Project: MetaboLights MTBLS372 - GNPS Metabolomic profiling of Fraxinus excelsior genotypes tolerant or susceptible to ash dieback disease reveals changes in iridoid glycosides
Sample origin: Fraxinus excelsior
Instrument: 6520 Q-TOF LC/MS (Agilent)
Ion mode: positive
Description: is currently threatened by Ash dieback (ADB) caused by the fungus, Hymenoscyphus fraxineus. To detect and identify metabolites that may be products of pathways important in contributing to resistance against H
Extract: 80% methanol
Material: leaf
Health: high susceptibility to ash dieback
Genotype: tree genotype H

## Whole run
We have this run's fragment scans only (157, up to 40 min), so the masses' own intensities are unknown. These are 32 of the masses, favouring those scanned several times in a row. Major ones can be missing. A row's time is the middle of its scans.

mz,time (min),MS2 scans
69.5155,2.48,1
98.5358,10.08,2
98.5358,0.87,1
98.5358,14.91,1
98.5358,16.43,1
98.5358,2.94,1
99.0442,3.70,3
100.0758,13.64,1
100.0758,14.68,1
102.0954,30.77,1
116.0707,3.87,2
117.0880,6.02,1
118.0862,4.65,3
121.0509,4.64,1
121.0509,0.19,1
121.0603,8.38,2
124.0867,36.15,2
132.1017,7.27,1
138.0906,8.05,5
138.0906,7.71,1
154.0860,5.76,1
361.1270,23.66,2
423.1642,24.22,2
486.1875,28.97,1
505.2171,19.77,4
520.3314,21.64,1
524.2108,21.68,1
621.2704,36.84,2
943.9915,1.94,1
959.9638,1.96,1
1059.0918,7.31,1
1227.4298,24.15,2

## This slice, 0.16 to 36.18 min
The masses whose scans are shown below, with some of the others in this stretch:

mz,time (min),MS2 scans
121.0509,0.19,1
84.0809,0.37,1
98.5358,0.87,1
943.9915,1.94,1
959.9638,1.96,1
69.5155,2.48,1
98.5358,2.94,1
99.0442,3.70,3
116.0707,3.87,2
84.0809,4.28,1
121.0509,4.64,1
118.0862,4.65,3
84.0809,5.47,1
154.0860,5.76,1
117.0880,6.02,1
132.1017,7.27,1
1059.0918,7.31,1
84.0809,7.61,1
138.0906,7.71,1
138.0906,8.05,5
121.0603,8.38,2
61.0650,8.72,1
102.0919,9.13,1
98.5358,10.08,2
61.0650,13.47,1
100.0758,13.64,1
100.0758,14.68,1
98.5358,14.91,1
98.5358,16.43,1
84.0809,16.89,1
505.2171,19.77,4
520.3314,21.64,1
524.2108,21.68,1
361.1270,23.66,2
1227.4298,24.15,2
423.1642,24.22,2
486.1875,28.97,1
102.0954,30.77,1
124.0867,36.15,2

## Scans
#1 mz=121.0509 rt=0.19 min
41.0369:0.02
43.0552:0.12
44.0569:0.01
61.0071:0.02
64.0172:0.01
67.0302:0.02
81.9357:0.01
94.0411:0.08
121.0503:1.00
Best ion formula, uncertain: C5H5N4+. This spectrum alone may not be enough to confirm it.

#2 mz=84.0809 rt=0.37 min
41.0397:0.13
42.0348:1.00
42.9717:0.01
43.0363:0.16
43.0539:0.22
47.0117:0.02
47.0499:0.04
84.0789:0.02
Ion C5H10N+, likely [M+H]+ of C5H9N; structure open. Class: Organonitrogen compounds.
Peak formulas, by exact mass:
- 43.0539 = C3H7+
- 42.0348 = C2H4N+
Structure candidates for C5H9N [M+H]+, most likely first:
- Isovaleronitrile, CC(C)CC#N (0.16)
- not listed (0.84)

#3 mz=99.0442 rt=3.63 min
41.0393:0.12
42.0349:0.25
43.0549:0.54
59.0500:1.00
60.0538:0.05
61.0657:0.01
Small ions: 59.0500 C3H7O+, 43.0549 C3H7+, 42.0349 C2H4N+, 41.0393 C3H5+. No confident formula. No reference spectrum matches.

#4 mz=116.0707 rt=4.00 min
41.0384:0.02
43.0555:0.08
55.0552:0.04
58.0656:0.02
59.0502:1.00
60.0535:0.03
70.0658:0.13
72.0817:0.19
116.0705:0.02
Best ion formula, uncertain: C5H10NO2+. This spectrum alone may not be enough to confirm it.

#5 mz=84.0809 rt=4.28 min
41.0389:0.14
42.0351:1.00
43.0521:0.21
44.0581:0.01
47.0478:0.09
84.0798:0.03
Best ion formula, uncertain: C5H10N+. Another ion of the same compound would help confirm this.

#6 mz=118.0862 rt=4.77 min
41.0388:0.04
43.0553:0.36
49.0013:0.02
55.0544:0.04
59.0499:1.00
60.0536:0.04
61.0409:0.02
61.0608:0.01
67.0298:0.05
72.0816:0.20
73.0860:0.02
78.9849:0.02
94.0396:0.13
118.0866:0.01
Best ion formula, uncertain: C5H12NO2+. This spectrum alone may not be enough to confirm it.
Peak formulas, by exact mass:
- 118.0866 = precursor
- 72.0816 = C4H10N+
- 59.0499 = C3H7O+
- 41.0388 = C3H5+

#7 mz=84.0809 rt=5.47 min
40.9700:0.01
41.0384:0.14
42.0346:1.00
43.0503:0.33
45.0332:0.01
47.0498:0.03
Ion C5H10N+, likely [M+H]+ of C5H9N; structure open.
Peak formulas, by exact mass:
- 42.0346 = C2H4N+
- 41.0384 = C3H5+
Structure candidates for C5H9N [M+H]+, most likely first:
- Isovaleronitrile, CC(C)CC#N (0.16)
- not listed (0.84)

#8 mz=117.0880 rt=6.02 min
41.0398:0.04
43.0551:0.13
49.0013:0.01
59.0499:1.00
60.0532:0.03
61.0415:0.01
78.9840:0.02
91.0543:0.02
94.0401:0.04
The ion at 59.0499 would be the monomer if this is a proton-bound dimer. No confident formula. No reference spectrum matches.

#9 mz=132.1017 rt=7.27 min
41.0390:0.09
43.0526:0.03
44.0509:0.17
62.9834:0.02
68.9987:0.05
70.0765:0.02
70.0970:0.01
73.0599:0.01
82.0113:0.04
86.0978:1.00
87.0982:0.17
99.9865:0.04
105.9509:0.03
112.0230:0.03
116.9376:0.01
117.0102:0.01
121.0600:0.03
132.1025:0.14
Best ion formula, uncertain: C6H14NO2+. This spectrum alone may not be enough to confirm it.

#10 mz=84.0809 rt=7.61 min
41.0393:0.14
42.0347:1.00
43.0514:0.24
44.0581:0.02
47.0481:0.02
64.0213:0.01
Ion C5H10N+, likely [M+H]+ of C5H9N; structure open.
Peak formulas, by exact mass:
- 42.0347 = C2H4N+
- 41.0393 = C3H5+
Structure candidates for C5H9N [M+H]+, most likely first:
- Isovaleronitrile, CC(C)CC#N (0.16)
- not listed (0.84)

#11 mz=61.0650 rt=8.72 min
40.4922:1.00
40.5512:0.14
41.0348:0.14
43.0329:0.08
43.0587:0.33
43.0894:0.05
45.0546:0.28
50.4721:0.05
Best ion formula, uncertain: C3H9O+. Much of the strong signal is not assigned to this ion.

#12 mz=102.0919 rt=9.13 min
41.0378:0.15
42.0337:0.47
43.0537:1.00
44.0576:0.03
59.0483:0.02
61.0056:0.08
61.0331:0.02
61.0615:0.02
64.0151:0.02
Best ion formula, uncertain: C5H12NO+.
Peak formulas, by exact mass:
- 43.0537 = C3H7+
- 42.0337 = C2H4N+
- 41.0378 = C3H5+

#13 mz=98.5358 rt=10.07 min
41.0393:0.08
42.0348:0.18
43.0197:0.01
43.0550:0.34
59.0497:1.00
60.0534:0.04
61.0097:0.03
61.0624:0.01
No confident formula. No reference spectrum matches.

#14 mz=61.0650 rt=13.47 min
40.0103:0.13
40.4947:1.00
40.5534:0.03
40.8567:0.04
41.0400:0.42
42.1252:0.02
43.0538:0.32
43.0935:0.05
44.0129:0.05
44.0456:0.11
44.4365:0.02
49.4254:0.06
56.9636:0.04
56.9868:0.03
Best ion formula, uncertain: C3H9O+. This scan alone may not settle the call. Much of the strong signal is not assigned to this ion.

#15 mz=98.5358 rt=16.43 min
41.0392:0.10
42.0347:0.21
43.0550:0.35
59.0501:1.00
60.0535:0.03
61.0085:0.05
No confident formula. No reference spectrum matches.

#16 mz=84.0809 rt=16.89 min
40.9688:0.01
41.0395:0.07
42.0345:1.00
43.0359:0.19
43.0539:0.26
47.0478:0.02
Ion C5H10N+, likely [M+H]+ of C5H9N; structure open.
Peak formulas, by exact mass:
- 43.0539 = C3H7+
- 42.0345 = C2H4N+
- 41.0395 = C3H5+
Structure candidates for C5H9N [M+H]+, most likely first:
- Isovaleronitrile, CC(C)CC#N (0.16)
- not listed (0.84)

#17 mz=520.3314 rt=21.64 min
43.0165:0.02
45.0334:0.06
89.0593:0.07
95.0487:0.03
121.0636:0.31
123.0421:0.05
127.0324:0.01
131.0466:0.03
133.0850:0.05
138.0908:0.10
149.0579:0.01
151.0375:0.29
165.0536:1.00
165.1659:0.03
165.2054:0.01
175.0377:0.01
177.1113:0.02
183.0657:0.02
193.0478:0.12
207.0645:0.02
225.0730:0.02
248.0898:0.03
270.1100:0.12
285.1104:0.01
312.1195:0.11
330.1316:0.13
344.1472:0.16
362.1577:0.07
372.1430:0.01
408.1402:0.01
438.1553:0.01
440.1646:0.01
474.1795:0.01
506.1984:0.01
Small ions: 89.0593 C4H9O2+, 45.0334 C2H5O+. No confident formula. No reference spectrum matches.

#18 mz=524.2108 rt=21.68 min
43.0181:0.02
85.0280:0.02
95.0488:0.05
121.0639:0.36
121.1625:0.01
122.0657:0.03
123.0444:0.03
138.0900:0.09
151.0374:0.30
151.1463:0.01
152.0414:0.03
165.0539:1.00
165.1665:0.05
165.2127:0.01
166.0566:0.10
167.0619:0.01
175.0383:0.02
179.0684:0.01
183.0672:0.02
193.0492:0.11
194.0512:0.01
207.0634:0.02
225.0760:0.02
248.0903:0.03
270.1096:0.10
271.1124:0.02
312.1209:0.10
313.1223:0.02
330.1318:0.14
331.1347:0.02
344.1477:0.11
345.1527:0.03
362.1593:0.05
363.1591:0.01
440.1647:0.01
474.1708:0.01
Ion C25H34NO11+, likely [M+H]+ of C25H33NO11; structure open.
Peak formulas, by exact mass:
- 362.1593 = C19H24NO6+
- 344.1477 = C19H22NO5+
- 330.1318 = C18H20NO5+
- 312.1209 = C18H18NO4+
- 193.0492 = C10H9O4+
- 165.0539 = C9H9O3+
- 151.0374 = C8H7O3+
- 138.0900 = C8H12NO+
- 121.0639 = C8H9O+
- 95.0488 = C6H7O+
Structure candidates for C25H33NO11 [M+H]+, most likely first:
- Deacetylisoipecoside, C=CC1C(OC2OC(CO)C(O)C(O)C2O)OC=C(C(=O)OC)C1CC1NCCc2cc(O)c(O)cc21 (0.43)
- C=CC1C(OC2OC(CO)C(O)C(O)C2O)OC=C(C(=O)O)C1CC1NCCc2cc(OC)c(O)cc21 (0.03)
- not listed (0.54)

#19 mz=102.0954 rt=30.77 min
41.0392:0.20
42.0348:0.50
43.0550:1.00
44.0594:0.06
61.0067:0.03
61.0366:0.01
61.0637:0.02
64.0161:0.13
No confident formula. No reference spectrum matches.

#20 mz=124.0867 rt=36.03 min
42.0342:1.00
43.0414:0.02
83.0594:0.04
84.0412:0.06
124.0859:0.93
Ion C6H10N3+, likely [M+H]+ of C6H9N3; structure open.
Peak formulas, by exact mass:
- 124.0859 = precursor
- 83.0594 = C4H7N2+
- 42.0342 = C2H4N+
Structure candidates for C6H9N3 [M+H]+, most likely first:
- 2,4,6-trimethyl-1,3,5-triazine, Cc1nc(C)nc(C)n1 (0.16)
- not listed (0.84)

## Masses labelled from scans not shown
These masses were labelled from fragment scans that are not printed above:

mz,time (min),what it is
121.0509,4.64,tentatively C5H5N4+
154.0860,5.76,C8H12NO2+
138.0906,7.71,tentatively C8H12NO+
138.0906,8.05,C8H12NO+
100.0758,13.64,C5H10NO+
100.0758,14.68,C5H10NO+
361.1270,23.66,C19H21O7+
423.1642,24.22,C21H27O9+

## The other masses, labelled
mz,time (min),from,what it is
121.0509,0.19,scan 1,tentatively C5H5N4+
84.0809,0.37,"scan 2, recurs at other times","probably C5H9N [M+H]+ (perhaps background, or a peak's tail)"
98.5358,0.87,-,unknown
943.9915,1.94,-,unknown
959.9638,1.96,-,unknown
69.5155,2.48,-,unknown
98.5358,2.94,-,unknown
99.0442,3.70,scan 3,unknown
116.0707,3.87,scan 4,tentatively C5H10NO2+
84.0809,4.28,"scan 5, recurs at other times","tentatively C5H10N+ (perhaps background, or a peak's tail)"
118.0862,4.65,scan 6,tentatively C5H12NO2+
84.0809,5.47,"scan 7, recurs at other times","probably C5H9N [M+H]+ (perhaps background, or a peak's tail)"
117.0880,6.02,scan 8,unknown
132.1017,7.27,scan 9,tentatively C6H14NO2+
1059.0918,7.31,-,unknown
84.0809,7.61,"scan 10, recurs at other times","probably C5H9N [M+H]+ (perhaps background, or a peak's tail)"
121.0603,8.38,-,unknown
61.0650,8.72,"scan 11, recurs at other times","tentatively C3H9O+ (the spectrum may be mixed) (perhaps background, or a peak's tail)"
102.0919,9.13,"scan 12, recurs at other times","tentatively C5H12NO+ (perhaps background, or a peak's tail)"
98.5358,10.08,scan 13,unknown
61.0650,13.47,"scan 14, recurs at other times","tentatively C3H9O+ (the spectrum may be mixed) (perhaps background, or a peak's tail)"
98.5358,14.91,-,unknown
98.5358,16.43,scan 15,unknown
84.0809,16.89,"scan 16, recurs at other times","probably C5H9N [M+H]+ (perhaps background, or a peak's tail)"
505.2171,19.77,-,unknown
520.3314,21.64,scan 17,unknown
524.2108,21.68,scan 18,probably C25H33NO11 [M+H]+
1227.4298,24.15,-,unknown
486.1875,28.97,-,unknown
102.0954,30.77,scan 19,unknown
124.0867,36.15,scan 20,probably C6H9N3 [M+H]+